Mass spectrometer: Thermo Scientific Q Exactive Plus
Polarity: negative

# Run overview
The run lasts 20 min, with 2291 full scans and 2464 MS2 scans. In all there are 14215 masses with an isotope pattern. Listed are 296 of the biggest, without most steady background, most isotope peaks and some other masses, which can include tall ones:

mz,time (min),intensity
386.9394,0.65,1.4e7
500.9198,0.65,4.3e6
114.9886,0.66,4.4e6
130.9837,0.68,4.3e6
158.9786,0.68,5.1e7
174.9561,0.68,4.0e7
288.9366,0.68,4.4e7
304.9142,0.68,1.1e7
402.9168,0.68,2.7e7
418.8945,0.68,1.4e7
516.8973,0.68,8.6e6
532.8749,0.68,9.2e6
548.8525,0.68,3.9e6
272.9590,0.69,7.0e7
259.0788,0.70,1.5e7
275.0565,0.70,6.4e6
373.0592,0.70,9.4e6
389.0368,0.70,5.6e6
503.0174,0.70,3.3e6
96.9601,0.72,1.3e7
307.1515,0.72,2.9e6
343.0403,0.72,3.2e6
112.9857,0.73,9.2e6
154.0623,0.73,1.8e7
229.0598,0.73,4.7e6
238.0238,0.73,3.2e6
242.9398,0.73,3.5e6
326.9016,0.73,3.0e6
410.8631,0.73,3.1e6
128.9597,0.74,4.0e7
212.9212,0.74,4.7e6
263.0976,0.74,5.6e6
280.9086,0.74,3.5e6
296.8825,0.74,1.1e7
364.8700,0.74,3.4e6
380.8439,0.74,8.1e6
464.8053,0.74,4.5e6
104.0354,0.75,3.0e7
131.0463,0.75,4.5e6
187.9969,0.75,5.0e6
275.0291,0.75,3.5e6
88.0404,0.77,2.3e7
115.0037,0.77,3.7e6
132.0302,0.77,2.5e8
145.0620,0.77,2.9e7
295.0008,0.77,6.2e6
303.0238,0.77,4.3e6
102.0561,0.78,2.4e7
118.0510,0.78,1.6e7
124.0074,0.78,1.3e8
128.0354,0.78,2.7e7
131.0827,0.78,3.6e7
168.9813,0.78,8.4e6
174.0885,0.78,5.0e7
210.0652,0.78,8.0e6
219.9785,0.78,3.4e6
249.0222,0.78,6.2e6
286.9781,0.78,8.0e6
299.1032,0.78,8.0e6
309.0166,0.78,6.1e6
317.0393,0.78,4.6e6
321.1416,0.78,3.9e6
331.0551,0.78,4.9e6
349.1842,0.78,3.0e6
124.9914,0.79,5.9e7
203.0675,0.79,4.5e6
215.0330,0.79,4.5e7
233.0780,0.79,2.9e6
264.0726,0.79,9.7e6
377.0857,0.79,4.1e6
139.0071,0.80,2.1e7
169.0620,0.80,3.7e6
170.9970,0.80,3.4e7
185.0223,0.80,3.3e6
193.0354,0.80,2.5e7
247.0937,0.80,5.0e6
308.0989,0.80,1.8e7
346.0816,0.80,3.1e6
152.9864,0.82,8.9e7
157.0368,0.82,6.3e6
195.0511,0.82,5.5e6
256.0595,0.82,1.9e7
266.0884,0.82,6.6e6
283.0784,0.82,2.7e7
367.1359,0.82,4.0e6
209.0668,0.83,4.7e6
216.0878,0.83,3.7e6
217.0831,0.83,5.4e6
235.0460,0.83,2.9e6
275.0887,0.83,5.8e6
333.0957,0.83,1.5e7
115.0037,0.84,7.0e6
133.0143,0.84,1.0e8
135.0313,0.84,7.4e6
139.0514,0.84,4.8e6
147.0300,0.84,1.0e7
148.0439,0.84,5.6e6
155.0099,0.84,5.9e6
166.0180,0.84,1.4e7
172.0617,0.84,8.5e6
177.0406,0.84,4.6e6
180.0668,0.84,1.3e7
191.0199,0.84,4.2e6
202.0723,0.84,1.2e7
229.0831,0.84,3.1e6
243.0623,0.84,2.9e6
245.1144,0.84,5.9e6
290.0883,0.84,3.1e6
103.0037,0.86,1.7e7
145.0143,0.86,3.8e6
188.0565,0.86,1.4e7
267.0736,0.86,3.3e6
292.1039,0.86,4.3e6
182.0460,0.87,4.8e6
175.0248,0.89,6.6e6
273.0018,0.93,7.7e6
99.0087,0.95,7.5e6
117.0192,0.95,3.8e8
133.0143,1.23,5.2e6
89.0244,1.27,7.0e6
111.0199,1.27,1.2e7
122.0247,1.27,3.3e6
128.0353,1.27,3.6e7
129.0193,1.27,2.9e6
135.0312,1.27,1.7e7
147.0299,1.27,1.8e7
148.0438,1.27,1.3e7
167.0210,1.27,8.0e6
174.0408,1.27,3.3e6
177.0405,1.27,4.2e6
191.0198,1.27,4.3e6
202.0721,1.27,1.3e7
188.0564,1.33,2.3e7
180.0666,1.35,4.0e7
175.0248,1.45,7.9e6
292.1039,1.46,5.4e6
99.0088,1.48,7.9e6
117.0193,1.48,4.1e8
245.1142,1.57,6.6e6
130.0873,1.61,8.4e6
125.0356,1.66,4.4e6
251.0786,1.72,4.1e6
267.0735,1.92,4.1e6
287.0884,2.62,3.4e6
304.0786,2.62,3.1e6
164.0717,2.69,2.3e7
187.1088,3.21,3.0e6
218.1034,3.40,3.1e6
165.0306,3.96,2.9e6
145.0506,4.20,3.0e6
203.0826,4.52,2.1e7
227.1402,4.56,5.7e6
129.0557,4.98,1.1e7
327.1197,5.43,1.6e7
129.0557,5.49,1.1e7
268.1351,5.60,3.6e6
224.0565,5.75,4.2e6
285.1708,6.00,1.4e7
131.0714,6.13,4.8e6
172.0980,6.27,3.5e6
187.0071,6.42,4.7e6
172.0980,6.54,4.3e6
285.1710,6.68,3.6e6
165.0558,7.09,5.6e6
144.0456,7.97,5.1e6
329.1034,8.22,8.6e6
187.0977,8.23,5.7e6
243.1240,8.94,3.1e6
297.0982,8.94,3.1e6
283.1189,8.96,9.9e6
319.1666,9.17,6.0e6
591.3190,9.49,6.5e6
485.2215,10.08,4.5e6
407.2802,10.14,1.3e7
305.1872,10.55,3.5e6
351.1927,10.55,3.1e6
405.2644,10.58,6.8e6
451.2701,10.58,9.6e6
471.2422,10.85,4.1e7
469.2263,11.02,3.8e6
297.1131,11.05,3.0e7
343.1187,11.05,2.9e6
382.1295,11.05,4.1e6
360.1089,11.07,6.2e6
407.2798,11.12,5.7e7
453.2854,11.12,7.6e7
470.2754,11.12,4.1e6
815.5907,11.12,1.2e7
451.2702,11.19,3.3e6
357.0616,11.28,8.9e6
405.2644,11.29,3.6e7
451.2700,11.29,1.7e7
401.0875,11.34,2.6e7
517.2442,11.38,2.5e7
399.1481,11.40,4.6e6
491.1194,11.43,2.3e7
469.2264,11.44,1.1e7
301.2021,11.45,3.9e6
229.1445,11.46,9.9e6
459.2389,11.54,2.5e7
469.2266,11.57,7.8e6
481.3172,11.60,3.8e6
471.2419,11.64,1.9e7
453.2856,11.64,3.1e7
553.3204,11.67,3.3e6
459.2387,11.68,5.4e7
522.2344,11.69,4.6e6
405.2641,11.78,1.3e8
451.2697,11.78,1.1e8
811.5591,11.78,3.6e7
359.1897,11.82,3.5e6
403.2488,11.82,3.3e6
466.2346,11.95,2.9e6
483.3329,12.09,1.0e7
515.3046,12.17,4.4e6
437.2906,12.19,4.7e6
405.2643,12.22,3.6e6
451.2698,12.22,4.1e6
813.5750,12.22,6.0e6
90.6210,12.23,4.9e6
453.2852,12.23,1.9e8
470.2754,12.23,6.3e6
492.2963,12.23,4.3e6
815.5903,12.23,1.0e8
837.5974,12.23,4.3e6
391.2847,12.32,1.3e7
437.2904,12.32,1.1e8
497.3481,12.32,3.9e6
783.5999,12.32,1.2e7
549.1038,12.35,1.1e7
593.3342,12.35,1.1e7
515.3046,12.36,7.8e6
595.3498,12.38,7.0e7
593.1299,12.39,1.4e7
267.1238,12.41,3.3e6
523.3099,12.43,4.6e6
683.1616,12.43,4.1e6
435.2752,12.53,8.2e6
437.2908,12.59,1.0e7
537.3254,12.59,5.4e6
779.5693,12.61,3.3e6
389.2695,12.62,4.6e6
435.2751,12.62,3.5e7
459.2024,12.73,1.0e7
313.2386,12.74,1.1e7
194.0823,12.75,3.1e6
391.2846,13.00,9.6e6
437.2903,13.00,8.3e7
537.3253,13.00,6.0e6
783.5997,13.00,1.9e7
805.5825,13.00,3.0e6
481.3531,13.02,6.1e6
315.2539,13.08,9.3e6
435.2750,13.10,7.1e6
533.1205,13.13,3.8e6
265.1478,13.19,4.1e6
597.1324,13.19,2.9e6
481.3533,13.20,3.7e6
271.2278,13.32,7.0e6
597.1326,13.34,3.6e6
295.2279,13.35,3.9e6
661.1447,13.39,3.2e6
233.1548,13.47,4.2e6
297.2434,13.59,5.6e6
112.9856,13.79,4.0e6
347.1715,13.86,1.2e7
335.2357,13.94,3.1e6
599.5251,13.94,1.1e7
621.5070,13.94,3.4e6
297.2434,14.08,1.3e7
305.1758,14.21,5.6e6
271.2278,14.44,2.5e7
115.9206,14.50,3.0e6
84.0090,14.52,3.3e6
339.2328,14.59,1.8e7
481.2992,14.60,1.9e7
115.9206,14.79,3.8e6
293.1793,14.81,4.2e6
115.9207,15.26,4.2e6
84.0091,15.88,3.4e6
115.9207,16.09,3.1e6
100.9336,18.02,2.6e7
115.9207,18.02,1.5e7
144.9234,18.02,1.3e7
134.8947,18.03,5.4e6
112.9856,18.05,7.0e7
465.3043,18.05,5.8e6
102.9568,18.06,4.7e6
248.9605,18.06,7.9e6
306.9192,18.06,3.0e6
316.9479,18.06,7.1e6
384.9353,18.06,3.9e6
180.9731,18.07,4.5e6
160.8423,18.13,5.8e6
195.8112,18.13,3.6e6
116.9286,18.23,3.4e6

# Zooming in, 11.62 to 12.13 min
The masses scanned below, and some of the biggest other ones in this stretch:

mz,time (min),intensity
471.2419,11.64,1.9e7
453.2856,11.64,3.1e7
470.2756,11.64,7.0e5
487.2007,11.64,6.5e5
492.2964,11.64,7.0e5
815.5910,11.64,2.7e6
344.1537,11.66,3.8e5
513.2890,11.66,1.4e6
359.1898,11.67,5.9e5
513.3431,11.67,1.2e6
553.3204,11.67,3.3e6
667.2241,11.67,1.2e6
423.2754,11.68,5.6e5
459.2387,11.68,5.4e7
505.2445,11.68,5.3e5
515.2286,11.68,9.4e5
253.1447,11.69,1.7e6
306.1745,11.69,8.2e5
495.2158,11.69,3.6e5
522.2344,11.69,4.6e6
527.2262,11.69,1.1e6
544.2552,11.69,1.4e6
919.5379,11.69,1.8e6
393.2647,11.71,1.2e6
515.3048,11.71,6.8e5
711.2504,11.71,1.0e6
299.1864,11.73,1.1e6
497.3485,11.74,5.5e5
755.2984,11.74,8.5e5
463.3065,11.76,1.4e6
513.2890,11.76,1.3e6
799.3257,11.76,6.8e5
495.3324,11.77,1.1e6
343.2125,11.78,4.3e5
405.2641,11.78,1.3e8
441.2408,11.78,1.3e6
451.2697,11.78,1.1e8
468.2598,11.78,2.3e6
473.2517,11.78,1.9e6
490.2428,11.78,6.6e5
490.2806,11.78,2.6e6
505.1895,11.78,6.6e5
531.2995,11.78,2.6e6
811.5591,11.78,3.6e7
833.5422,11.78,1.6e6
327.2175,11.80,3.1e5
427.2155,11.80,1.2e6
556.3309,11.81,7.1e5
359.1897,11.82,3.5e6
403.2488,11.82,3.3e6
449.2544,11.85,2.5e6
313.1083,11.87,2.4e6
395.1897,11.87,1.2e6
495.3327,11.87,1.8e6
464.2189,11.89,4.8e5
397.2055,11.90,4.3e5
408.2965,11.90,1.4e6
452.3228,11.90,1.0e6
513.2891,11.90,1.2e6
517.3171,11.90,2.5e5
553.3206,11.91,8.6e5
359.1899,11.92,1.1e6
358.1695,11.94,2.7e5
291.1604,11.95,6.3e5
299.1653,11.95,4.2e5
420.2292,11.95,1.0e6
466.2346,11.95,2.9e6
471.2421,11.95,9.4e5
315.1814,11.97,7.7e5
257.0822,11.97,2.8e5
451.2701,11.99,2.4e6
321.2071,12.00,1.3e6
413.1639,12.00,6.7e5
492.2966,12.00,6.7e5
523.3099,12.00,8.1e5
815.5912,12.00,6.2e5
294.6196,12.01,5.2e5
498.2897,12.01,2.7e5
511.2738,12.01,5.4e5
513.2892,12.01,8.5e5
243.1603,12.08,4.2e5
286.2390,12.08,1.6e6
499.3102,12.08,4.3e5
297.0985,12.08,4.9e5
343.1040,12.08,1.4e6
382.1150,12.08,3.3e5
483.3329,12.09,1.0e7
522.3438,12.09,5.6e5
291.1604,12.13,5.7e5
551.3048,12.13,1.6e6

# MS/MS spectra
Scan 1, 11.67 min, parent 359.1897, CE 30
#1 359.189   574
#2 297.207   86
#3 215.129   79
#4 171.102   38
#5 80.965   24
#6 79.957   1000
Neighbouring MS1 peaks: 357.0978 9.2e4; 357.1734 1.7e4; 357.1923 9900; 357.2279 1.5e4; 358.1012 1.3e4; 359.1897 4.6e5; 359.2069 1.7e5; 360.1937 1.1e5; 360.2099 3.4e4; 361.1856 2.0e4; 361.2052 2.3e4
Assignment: Ion C18H31O5S-, likely [M-H]- of C18H32O5S; structure open.
Assigned peaks:
215.129: C11H19O4- loss of C7H12OS
297.207: C17H29O4- loss of CH2OS
359.189: C18H31O5S- (precursor)
Ranked candidates for C18H32O5S [M-H]-:
12-sulfooctadeca-9,12-dienoic acid, CCCCCC=C(CC=CCCCCCCCC(=O)O)S(=O)(=O)O: 17%
CCCCCC=CC=CC(CCCCCCCC(=O)O)S(=O)(=O)O (in silico): 9%
2-sulfooctadeca-9,12-dienoic acid, CCCCCC=CCC=CCCCCCCC(C(=O)O)S(=O)(=O)O: 3%
CCCCCC=CC(C=CCCCCCCCC(=O)O)S(=O)(=O)O (in silico): 3%
something else: 68%

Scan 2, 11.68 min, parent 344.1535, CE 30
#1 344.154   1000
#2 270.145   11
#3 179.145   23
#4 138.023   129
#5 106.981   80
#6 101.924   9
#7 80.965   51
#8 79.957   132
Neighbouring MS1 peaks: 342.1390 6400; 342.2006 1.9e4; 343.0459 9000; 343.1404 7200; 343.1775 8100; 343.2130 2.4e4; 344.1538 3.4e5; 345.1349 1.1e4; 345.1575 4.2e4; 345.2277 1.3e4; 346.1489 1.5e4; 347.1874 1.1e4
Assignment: Ion formula probably C16H26NO5S-.
Assigned peaks:
80.965: HO3S-
106.981: C2H3O3S-
138.023: C3H8NO3S-
344.154: C16H26NO5S- (precursor)

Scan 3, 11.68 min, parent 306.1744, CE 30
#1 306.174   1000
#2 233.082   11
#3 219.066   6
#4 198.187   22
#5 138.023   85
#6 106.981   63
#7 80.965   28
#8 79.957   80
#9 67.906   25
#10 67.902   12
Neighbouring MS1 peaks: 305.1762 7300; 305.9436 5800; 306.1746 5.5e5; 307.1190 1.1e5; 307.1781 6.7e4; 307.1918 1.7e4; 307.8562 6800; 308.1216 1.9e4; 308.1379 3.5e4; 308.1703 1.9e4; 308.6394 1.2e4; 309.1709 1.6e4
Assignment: The ion is C14H28NO4S-. Likely class: Fatty Acyls.
Assigned peaks:
80.965: HO3S-
106.981: C2H3O3S- loss of C12H25NO
138.023: C3H8NO3S- loss of C11H20O
198.187: C12H24NO- loss of C2H4O3S
306.174: C14H28NO4S- (precursor)

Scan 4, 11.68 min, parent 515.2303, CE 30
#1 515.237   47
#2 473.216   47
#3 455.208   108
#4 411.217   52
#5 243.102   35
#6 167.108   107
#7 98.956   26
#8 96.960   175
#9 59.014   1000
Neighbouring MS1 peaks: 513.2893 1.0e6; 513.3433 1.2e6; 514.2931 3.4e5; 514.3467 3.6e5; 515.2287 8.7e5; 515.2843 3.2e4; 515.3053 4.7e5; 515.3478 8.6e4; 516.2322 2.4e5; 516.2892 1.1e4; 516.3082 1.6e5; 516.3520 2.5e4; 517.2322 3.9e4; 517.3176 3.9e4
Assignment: The ion is C28H35O9-.
Assigned peaks:
59.014: C2H3O2-
167.108: C10H15O2-
411.217: C25H31O5- loss of C3H4O4
455.208: C26H31O7- loss of C2H4O2
473.216: C26H33O8- loss of C2H2O

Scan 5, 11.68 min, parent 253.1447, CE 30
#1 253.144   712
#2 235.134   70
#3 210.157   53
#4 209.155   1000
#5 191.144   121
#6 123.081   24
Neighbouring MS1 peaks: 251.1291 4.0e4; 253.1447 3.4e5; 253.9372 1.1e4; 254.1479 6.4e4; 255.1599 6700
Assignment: Ion C14H21O4-, likely [M-H]- of C14H22O4; structure open.
Assigned peaks:
191.144: C13H19O- loss of CH2O3
209.155: C13H21O2- loss of CO2
235.134: C14H19O3- loss of H2O
253.144: C14H21O4- (precursor)

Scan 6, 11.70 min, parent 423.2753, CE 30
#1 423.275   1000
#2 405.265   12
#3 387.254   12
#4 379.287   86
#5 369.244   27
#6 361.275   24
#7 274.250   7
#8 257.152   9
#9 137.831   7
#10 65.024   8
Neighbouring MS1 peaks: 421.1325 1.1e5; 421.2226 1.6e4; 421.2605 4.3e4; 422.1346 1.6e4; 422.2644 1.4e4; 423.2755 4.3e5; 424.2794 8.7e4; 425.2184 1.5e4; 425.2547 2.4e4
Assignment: The ion is C24H39O6-.

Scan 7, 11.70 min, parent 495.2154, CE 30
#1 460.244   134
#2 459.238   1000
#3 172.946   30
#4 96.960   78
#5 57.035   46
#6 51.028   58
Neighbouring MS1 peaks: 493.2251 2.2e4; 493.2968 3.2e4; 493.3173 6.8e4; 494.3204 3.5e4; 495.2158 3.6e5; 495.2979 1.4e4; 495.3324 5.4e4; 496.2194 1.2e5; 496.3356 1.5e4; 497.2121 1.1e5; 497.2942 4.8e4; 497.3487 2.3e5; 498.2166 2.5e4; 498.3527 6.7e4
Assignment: Ion formula probably C26H36ClO7-.
Assigned peaks:
57.035: C3H5O-
459.238: C26H35O7- loss of HCl

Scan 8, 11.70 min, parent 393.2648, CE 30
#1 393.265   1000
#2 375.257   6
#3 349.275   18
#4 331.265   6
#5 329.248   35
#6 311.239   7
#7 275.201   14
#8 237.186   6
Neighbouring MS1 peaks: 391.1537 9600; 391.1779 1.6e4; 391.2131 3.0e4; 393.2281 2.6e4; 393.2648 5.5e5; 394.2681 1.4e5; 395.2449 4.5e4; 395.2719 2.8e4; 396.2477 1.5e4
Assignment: The ion is C23H37O5-.
Assigned peaks:
237.186: C15H25O2- loss of C8H12O3
275.201: C18H27O2- loss of C5H10O3
329.248: C22H33O2- loss of CH2O2 + H2O
331.265: C22H35O2- loss of CH2O3
349.275: C22H37O3- loss of CO2
393.265: C23H37O5- (precursor)

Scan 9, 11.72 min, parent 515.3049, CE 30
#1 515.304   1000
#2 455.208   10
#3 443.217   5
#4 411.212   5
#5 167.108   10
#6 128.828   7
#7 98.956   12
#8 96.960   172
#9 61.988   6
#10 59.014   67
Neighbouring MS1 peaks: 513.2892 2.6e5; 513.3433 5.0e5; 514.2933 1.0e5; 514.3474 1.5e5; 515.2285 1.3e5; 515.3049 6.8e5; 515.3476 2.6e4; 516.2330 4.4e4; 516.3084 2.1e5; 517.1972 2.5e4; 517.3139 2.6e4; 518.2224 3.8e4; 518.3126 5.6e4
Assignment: Formula candidates: C27H47O7S-, score 0.18. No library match.

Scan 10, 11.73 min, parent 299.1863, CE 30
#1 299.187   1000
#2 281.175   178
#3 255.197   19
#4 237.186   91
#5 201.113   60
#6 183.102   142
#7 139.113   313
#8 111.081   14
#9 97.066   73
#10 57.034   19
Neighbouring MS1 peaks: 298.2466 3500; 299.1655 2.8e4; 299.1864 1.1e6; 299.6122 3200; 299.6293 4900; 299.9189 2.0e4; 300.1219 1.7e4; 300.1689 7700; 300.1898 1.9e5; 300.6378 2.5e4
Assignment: Ion C16H27O5-, likely [M-H]- of C16H28O5; structure open.
Assigned peaks:
57.034: C3H5O-
97.066: C6H9O-
111.081: C7H11O- loss of C9H16O4
139.113: C9H15O- loss of C7H12O4
183.102: C10H15O3- loss of C6H12O2
201.113: C10H17O4- loss of C6H10O
237.186: C15H25O2- loss of CH2O3
255.197: C15H27O3- loss of CO2
281.175: C16H25O4- loss of H2O
299.187: C16H27O5- (precursor)

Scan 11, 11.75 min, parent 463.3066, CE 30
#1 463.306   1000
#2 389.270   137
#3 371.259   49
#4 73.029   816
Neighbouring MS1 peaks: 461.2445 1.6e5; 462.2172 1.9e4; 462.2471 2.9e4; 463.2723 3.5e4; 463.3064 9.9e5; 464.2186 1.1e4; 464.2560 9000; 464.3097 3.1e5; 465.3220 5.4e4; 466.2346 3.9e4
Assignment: The ion is C27H43O6-.
Assigned peaks:
73.029: C3H5O2-
371.259: C24H35O3- loss of C3H8O3
389.270: C24H37O4- loss of C3H6O2
463.306: C27H43O6- (precursor)

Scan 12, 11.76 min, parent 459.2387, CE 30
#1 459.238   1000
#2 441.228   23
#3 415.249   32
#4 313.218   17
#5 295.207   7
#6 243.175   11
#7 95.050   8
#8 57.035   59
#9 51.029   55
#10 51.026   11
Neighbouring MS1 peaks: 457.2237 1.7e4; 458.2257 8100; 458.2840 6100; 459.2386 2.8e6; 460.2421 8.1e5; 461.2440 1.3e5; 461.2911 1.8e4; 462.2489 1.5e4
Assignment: Appears at about the same time as scan 7, and the two masses fit one molecule, C26H36O7, as [M+Cl]- there and [M-H]- here. The ion is then C26H35O7-.
Assigned peaks:
57.035: C3H5O-
95.050: C6H7O-
243.175: C17H23O-
295.207: C21H27O- loss of C5H8O6
313.218: C21H29O2- loss of C5H6O5
415.249: C25H35O5- loss of CO2
441.228: C26H33O6- loss of H2O
459.238: C26H35O7- (precursor)

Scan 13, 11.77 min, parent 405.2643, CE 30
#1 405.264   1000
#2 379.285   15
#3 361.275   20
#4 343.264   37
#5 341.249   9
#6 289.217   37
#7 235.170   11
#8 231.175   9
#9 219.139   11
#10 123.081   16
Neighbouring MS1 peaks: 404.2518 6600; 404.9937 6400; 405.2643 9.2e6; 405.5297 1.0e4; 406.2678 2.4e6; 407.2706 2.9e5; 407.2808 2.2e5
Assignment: Formula C24H38O5, ion [M-H]-. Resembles 7-Ketodeoxycholic acid (CC(CCC(=O)O)C1CCC2C3C(=O)CC4CC(O)CCC4(C)C3CC(O)C12C) but not peak for peak; possibly an isomer.
Assigned peaks:
123.081: C8H11O-
219.139: C14H19O2- loss of C10H18O3
231.175: C16H23O- loss of C8H14O4
235.170: C15H23O2- loss of C9H14O3
289.217: C19H29O2- loss of C5H8O3
341.249: C23H33O2- loss of CH2O2 + H2O
343.264: C23H35O2- loss of CH2O3
361.275: C23H37O3- loss of CO2
405.264: C24H37O5- (precursor)

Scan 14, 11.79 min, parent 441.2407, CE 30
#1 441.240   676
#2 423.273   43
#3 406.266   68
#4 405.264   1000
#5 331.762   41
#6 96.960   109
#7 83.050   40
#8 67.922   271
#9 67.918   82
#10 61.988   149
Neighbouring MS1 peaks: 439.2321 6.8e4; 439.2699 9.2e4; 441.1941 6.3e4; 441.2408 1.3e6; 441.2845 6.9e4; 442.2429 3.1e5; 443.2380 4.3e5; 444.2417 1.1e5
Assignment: Appears at about the same time as scan 13, and together they fit one molecule, C24H38O5, as [M-H]- there and [M+Cl]- here. That would make the ion C24H38ClO5-.
Assigned peaks:
83.050: C5H7O-
405.264: C24H37O5- loss of HCl
441.240: C24H38ClO5- (precursor)

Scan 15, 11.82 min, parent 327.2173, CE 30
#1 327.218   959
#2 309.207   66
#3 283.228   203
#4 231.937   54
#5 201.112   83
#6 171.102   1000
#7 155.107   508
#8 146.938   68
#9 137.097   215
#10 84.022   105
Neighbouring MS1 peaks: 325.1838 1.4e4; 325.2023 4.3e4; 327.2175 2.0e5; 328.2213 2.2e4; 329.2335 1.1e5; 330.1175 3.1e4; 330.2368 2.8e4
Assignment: The ion is C18H31O5-.
Assigned peaks:
137.097: C9H13O- loss of C9H18O4
155.107: C9H15O2- loss of C9H16O3
171.102: C9H15O3- loss of C9H16O2
201.112: C10H17O4- loss of C8H14O
283.228: C17H31O3- loss of CO2
309.207: C18H29O4- loss of H2O
327.218: C18H31O5- (precursor)

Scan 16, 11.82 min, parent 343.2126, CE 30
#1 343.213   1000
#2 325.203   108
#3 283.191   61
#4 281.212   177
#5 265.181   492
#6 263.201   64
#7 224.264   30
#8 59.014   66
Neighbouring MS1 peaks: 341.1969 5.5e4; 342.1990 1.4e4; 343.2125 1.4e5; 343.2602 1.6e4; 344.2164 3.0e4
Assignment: The ion is C18H31O6-.
Assigned peaks:
59.014: C2H3O2-
263.201: C17H27O2- loss of CH4O4
265.181: C16H25O3- loss of C2H6O3
281.212: C17H29O3- loss of CH2O3
283.191: C16H27O4- loss of C2H4O2
325.203: C18H29O5- loss of H2O
343.213: C18H31O6- (precursor)

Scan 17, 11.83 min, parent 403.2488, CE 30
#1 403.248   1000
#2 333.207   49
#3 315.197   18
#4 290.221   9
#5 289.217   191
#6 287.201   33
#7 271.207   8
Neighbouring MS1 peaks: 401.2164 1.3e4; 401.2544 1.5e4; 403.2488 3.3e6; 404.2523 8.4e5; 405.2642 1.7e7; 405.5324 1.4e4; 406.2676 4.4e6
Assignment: The ion is C24H35O5-.
Assigned peaks:
271.207: C19H27O- loss of C5H8O4
287.201: C19H27O2- loss of C5H8O3
289.217: C19H29O2- loss of C5H6O3
315.197: C20H27O3- loss of C4H8O2
333.207: C20H29O4- loss of C4H6O
403.248: C24H35O5- (precursor)

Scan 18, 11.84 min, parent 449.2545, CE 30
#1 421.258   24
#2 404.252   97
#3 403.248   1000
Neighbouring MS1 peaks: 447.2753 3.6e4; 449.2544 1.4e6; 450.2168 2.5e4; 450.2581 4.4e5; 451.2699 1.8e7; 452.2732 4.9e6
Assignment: The ion is C25H37O7-.
Assigned peaks:
403.248: C24H35O5- loss of CH2O2

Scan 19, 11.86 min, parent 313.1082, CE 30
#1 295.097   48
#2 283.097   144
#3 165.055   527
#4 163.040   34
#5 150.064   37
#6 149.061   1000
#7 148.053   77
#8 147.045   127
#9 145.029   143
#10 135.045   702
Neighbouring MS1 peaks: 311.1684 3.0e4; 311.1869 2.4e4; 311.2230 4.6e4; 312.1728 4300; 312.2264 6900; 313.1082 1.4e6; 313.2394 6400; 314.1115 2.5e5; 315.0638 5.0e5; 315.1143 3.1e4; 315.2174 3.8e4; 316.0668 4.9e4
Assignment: Level 3: related to the [M-H]- ion of 3-[(2S,3R)-2-(3,4-Dihydroxyphenyl)-2,3-dihydro-7-hydroxy-3-(hydroxymethyl)-5-benzofuranyl]-2-propenal, O=CC=Cc1cc(O)c2c(c1)C(CO)C(c1ccc(O)c(O)c1)O2, with +H2 -O (-13.9793 Da). Likely C18H18O5, observed as [M-H]-. Likely change: a carbonyl reduced to CH2. The link is tentative.
Assigned peaks:
135.045: C8H7O2- loss of C10H10O3
147.045: C9H7O2- loss of C9H10O3
149.061: C9H9O2- loss of C9H8O3
163.040: C9H7O3- loss of C9H10O2
165.055: C9H9O3- loss of C9H8O2
283.097: C17H15O4- loss of CH2O
295.097: C18H15O4- loss of H2O

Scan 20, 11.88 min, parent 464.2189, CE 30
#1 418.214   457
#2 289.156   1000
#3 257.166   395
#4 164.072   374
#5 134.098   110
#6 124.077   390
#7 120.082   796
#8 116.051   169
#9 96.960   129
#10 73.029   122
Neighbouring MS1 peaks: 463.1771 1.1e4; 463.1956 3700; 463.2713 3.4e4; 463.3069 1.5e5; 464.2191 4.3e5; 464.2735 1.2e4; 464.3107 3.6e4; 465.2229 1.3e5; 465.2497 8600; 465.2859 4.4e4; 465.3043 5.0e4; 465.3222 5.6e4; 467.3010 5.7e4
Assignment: The ion is C26H30N3O5-.
Assigned peaks:
73.029: C3H5O2-
116.051: C8H6N-
120.082: C8H10N-
124.077: C7H10NO-
134.098: C9H12N-
164.072: C9H10NO2-
257.166: C16H21N2O-
289.156: C16H21N2O3- loss of C10H9NO2
418.214: C25H28N3O3- loss of CH2O2

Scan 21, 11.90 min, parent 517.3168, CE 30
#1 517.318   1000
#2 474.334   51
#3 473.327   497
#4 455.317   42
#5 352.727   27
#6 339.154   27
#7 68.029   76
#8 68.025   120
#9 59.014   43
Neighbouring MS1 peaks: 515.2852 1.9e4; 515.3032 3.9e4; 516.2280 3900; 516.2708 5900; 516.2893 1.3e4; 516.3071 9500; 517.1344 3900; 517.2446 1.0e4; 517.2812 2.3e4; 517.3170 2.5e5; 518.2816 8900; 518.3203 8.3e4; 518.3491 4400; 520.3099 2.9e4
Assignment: Mass differences fit CO2 to 473.327. No confident formula. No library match.

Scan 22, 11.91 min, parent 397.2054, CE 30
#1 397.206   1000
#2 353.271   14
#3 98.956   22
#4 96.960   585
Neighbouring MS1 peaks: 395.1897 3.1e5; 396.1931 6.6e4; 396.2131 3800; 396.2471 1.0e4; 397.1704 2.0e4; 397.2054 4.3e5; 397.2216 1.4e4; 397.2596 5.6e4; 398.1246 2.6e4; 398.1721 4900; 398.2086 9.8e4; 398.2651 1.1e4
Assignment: Formula candidates: C21H33O5S-, score 0.32. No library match.

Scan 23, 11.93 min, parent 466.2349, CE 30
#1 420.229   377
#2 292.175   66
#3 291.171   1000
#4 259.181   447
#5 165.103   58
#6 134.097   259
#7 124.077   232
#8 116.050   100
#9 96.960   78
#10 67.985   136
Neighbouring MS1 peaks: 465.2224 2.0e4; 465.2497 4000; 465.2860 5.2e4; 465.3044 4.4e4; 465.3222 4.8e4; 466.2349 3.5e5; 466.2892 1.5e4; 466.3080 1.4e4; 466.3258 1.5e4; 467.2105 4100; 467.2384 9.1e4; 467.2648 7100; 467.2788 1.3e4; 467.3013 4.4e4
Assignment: The ion is C26H32N3O5-.
Assigned peaks:
116.050: C8H6N-
124.077: C7H10NO-
134.097: C9H12N-
165.103: C9H13N2O-
259.181: C16H23N2O-
291.171: C16H23N2O3- loss of C10H9NO2
420.229: C25H30N3O3- loss of CH2O2

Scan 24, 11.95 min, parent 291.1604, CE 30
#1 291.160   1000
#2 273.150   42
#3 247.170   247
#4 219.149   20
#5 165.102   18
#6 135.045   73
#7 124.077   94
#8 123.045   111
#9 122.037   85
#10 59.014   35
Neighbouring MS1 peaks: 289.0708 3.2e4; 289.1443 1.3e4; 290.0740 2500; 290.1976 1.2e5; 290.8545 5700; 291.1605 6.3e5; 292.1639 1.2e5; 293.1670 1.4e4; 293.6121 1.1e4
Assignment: Ion C17H23O4-, likely [M-H]- of C17H24O4; structure open.
Assigned peaks:
59.014: C2H3O2-
122.037: C7H6O2-•
123.045: C7H7O2- loss of C10H16O2
135.045: C8H7O2- loss of C9H16O2
247.170: C16H23O2- loss of CO2
273.150: C17H21O3- loss of H2O
291.160: C17H23O4- (precursor)
Ranked candidates for C17H24O4 [M-H]-:
Cc1cc(O)cc2c1OC(C)(CCCC(C)C(=O)O)CC2: 49%
CCC(CC1(C)CCc2cc(O)c(C)c(C)c2O1)C(=O)O: 4%
something else: 47%

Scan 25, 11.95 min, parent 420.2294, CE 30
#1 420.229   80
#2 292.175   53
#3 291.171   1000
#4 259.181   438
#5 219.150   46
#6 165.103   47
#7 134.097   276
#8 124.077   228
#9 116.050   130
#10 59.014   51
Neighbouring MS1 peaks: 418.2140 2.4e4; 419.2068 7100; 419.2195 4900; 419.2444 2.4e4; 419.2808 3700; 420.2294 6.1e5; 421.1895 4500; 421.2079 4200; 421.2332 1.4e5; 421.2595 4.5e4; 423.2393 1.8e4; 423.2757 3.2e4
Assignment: Elutes with scan 23, whose fragments include this mass, so it may be a piece formed before the scan. Going by this scan only: Level 4: C25H30N3O3-.
Assigned peaks:
59.014: C2H3O2-
116.050: C8H6N-
124.077: C7H10NO-
134.097: C9H12N-
165.103: C9H13N2O-
219.150: C13H19N2O-
259.181: C16H23N2O- loss of C9H7NO2
291.171: C16H23N2O3- loss of C9H7N
420.229: C25H30N3O3- (precursor)

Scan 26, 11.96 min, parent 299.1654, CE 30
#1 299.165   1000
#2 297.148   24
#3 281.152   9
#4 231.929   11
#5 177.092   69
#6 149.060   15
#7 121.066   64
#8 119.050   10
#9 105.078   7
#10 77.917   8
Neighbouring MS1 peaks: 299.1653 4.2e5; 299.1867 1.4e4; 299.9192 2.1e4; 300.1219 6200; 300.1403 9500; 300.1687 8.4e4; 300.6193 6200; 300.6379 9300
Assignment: The ion is C19H23O3-.
Assigned peaks:
119.050: C8H7O- loss of C11H16O2
121.066: C8H9O- loss of C11H14O2
149.060: C9H9O2- loss of C10H14O
177.092: C11H13O2- loss of C8H10O
299.165: C19H23O3- (precursor)

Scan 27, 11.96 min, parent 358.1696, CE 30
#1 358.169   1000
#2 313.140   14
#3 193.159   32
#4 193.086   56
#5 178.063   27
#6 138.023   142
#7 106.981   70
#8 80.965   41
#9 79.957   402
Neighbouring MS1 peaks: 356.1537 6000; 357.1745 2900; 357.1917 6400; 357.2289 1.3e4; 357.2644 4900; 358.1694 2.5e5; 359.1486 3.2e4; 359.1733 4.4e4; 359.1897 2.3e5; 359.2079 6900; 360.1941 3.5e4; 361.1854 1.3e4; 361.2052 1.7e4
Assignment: Ion formula probably C17H28NO5S-.
Assigned peaks:
80.965: HO3S-
106.981: C2H3O3S-
138.023: C3H8NO3S-
193.086: C11H13O3- loss of C6H15NO2S
193.159: C13H21O- loss of C4H7NO4S
358.169: C17H28NO5S- (precursor)

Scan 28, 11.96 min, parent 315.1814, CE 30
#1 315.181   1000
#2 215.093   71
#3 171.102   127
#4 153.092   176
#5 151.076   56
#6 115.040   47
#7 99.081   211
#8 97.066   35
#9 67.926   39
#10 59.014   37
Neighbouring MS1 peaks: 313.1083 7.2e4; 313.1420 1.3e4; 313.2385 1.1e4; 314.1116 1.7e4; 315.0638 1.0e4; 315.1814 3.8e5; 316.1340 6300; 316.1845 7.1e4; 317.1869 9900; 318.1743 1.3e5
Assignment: Ion C16H27O6-, likely [M-H]- of C16H28O6; structure open.
Assigned peaks:
59.014: C2H3O2-
97.066: C6H9O-
99.081: C6H11O-
115.040: C5H7O3-
151.076: C9H11O2- loss of C7H16O4
153.092: C9H13O2- loss of C7H14O4
171.102: C9H15O3- loss of C7H12O3
215.093: C10H15O5- loss of C6H12O
315.181: C16H27O6- (precursor)

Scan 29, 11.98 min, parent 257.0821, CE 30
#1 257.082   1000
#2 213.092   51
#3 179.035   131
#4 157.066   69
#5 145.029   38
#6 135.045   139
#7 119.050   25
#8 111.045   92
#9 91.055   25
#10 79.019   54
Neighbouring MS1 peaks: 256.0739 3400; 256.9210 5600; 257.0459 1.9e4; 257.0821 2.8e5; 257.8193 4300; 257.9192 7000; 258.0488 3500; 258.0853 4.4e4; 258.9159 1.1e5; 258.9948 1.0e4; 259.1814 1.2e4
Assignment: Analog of Phlorobenzophenone (O=C(c1ccccc1)c1c(O)cc(O)cc1O); mass difference +28.0313, +C2H4. So [M-H]- of C15H14O4. Treat the relationship as a lead only.
Assigned peaks:
91.055: C7H7- loss of C8H6O4
111.045: C6H7O2- loss of C9H6O2
119.050: C8H7O- loss of C7H6O3
135.045: C8H7O2- loss of C7H6O2
145.029: C9H5O2- loss of C6H8O2
179.035: C9H7O4- loss of C6H6
213.092: C14H13O2- loss of CO2
257.082: C15H13O4- (precursor)

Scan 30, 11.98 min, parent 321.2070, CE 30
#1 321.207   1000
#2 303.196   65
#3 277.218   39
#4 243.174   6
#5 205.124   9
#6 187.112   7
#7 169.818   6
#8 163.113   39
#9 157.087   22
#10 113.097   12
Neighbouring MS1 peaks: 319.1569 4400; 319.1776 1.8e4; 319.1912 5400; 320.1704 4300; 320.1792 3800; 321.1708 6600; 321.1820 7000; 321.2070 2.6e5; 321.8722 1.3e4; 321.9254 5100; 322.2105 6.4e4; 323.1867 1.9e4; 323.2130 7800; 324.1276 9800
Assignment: The ion is C19H29O4-.
Assigned peaks:
113.097: C7H13O-
157.087: C8H13O3- loss of C11H16O
163.113: C11H15O- loss of C8H14O3
187.112: C13H15O- loss of C6H14O3
205.124: C13H17O2- loss of C6H12O2
243.174: C17H23O- loss of C2H6O3
277.218: C18H29O2- loss of CO2
303.196: C19H27O3- loss of H2O
321.207: C19H29O4- (precursor)

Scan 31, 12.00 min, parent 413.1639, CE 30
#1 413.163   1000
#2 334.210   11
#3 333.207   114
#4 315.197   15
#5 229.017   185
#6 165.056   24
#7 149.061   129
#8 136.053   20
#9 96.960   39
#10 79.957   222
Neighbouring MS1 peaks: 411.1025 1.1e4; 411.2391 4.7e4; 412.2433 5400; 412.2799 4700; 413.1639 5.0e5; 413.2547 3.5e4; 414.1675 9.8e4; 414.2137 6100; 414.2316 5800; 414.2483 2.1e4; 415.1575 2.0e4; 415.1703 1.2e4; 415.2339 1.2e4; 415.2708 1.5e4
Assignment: Ion C20H29O7S-, likely [M-H]- of C20H30O7S; structure open.
Assigned peaks:
96.960: HO4S-
149.061: C9H9O2-
165.056: C9H9O3-
229.017: C9H9O5S- loss of C11H20O2
315.197: C20H27O3- loss of H2O4S
333.207: C20H29O4- loss of SO3
413.163: C20H29O7S- (precursor)

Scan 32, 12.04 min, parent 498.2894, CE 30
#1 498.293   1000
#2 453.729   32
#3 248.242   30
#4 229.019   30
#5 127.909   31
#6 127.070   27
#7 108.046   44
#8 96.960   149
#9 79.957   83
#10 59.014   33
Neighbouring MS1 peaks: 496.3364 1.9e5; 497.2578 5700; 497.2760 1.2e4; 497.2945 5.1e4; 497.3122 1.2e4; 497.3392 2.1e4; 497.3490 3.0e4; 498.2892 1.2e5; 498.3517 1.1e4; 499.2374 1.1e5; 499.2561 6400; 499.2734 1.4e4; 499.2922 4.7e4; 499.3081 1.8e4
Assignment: Formula candidates: C26H44NO6S-, score 0.34. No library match.

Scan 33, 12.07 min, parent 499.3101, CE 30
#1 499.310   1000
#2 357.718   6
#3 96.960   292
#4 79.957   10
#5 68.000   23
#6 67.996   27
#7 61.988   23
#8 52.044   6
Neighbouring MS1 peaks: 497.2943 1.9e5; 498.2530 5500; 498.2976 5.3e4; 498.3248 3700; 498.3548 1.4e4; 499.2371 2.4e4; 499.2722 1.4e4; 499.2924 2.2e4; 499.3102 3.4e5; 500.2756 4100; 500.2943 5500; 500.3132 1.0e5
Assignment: Ion C27H47O6S-, likely [M-H]- of C27H48O6S; structure open.
Assigned peaks:
96.960: HO4S-
499.310: C27H47O6S- (precursor)
Ranked candidates for C27H48O6S [M-H]-:
CC(C)CCCC(C)C1CCC2C3CC(O)C4(O)CC(OS(=O)(=O)O)CCC4(C)C3CCC12C: 24%
CC(CCC(O)(OS(=O)(=O)O)C(C)C)C1CCC2C3C(O)CC4CCCCC4(C)C3CCC12C: 8%
CC(C)C(CCC(C)C1CCC2C3C(O)CC4CC(O)CCC4(C)C3CCC12C)OS(=O)(=O)O: 8%
CCC1C(O)C2C3CCC(C(C)CCC(C)OS(=O)(=O)O)C3(C)CCC2C2(C)CCC(O)CC12: 4%
something else: 56%

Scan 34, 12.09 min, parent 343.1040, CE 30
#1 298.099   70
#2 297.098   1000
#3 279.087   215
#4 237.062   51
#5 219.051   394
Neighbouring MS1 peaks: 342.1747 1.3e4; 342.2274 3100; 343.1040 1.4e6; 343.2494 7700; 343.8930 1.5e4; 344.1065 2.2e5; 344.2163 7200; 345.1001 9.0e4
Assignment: Formula only (level 4): ion C15H19O9-; adduct uncertain.
Assigned peaks:
219.051: C8H11O7- loss of C7H8O2
237.062: C8H13O8- loss of C7H6O
279.087: C14H15O6- loss of CH2O2 + H2O
297.098: C14H17O7- loss of CH2O2

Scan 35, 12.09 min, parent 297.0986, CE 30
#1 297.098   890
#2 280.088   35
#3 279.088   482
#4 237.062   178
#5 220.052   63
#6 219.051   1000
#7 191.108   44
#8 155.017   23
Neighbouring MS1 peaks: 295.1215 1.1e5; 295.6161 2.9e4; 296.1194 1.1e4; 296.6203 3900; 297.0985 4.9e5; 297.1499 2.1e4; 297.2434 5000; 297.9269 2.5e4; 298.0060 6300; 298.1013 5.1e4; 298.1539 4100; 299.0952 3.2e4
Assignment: Comes out with scan 34, whose fragments include this mass, so it may be a piece formed before the scan. Without that clue: Mass differences fit H2O to 279.088, C6H6 to 219.051. Formula candidates: C14H17O7-, score 0.93. Top candidate: [M-H]- of C14H18O7. Under C14H17O7-: assigned ions: 279.088 C14H15O6-, 219.051 C8H11O7-, 191.108 C12H15O2-. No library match.

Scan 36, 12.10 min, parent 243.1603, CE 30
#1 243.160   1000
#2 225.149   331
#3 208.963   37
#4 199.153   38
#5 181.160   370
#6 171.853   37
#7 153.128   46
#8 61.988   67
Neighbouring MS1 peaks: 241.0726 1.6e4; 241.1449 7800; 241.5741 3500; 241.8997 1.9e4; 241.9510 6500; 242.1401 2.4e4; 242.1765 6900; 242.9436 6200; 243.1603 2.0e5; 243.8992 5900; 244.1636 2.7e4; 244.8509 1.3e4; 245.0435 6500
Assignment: The ion is C13H23O4-.
Assigned peaks:
153.128: C10H17O- loss of C3H6O3
181.160: C12H21O- loss of CH2O3
225.149: C13H21O3- loss of H2O
243.160: C13H23O4- (precursor)

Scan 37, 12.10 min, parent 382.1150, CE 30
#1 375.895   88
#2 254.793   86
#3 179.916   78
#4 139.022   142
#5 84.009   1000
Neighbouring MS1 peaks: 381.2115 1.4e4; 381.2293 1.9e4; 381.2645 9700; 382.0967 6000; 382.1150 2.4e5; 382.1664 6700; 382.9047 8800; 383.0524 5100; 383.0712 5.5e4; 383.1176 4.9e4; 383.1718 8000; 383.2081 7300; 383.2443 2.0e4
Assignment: Formula candidates: C18H24NO4S2-, score 0.71. Top candidate: [M-H]- of C18H25NO4S2. Under C18H24NO4S2-: fragment formulas: 139.022 C7H7OS-, 84.009 C3H2NO2-. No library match.

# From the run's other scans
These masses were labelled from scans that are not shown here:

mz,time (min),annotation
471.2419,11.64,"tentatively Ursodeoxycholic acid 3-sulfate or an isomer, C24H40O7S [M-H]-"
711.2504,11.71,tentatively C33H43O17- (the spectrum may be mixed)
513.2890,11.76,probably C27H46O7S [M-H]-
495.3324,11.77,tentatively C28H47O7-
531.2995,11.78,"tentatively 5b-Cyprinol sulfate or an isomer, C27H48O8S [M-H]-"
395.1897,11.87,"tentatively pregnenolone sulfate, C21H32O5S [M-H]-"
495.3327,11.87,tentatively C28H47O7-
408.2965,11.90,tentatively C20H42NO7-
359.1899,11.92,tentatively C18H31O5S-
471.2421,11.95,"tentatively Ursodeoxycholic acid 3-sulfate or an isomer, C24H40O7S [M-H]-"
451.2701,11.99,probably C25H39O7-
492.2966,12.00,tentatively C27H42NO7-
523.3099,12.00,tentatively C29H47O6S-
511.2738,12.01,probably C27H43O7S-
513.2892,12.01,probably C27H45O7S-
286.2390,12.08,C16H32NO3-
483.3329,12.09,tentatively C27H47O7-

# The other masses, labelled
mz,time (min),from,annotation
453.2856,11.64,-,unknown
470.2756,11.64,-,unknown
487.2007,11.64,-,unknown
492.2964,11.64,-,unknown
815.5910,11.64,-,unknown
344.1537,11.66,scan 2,tentatively C16H26NO5S-
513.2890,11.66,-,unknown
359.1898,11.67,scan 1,probably C18H32O5S [M-H]-
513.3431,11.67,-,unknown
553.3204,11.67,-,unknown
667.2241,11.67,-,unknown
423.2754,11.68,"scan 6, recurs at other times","probably C24H39O6- (perhaps background, or a peak's tail)"
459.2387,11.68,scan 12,"C26H35O7-, which with 505.2445, 495.2158, 522.2344 and 527.2262 fits [M-H]- of C26H36O7"
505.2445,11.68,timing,probably [M+HCOO]- of the molecule that gives 459.2387 (C26H36O7)
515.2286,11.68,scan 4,C28H35O9-
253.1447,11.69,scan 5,probably C14H22O4 [M-H]-
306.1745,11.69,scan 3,C14H28NO4S-
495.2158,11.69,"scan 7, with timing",probably [M+Cl]- of the molecule that gives 459.2387 (C26H36O7)
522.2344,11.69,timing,probably [M+NO3]- of the molecule that gives 459.2387 (C26H36O7)
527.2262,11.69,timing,probably [M-H+HCOONa]- of the molecule that gives 459.2387 (C26H36O7)
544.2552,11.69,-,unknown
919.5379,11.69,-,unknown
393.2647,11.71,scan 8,C23H37O5-
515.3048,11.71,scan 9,unknown
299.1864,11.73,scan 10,probably C16H28O5 [M-H]-
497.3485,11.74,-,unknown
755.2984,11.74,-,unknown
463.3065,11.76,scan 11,C27H43O6-
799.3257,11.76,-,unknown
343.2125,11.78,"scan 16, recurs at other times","C18H31O6- (perhaps background, or a peak's tail)"
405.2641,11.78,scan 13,"tentatively 7-Ketodeoxycholic acid or an isomer, C24H38O5 [M-H]-"
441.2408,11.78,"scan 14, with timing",probably [M+Cl]- of the molecule that gives 405.2641 (tentatively 7-Ketodeoxycholic acid or an isomer)
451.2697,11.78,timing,probably [M+HCOO]- of the molecule that gives 405.2641 (tentatively 7-Ketodeoxycholic acid or an isomer)
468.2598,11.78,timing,probably [M+NO3]- of the molecule that gives 405.2641 (tentatively 7-Ketodeoxycholic acid or an isomer)
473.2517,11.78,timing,probably [M-H+HCOONa]- of the molecule that gives 405.2641 (tentatively 7-Ketodeoxycholic acid or an isomer)
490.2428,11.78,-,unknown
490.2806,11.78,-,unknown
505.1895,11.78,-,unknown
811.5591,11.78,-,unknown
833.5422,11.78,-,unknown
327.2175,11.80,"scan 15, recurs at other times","C18H31O5- (perhaps background, or a peak's tail)"
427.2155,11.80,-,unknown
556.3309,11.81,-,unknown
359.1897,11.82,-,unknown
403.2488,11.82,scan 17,C24H35O5-
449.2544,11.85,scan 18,C25H37O7-
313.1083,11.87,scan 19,probably C18H18O5 [M-H]-
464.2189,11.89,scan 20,C26H30N3O5-
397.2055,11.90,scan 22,unknown
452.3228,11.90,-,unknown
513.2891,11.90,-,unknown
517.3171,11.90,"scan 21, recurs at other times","unknown (perhaps background, or a peak's tail)"
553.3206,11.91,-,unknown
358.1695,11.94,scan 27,tentatively C17H28NO5S-
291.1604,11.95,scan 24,probably C17H24O4 [M-H]-
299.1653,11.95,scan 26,C19H23O3-
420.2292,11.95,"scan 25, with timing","C25H30N3O3-, probably an in-source fragment of the molecule that gives 466.2346 (C26H32N3O5-)"
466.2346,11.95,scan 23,C26H32N3O5-
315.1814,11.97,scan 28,probably C16H28O6 [M-H]-
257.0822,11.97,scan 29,probably C15H14O4 [M-H]-
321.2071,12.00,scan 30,C19H29O4-
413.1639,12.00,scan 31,probably C20H30O7S [M-H]-
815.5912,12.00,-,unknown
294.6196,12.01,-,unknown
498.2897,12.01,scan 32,unknown
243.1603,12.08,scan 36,C13H23O4-
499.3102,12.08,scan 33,probably C27H48O6S [M-H]-
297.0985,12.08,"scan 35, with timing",probably an in-source fragment of the molecule that gives 343.1040 (C15H19O9-)
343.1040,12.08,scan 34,C15H19O9-
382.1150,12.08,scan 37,unknown
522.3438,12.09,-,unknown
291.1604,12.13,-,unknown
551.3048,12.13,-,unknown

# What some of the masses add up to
- At 11.68 min, 5 masses probably come from one molecule, C26H36O7: 459.2387 [M-H]-, 505.2445 [M+HCOO]-, 495.2158 [M+Cl]-, 522.2344 [M+NO3]- and 527.2262 [M-H+HCOONa]-.
- At 11.78 min, 5 masses probably come from one molecule, tentatively 7-Ketodeoxycholic acid or an isomer (C24H38O5): 405.2641 [M-H]-, 451.2697 [M+HCOO]-, 441.2408 [M+Cl]-, 468.2598 [M+NO3]- and 473.2517 [M-H+HCOONa]-.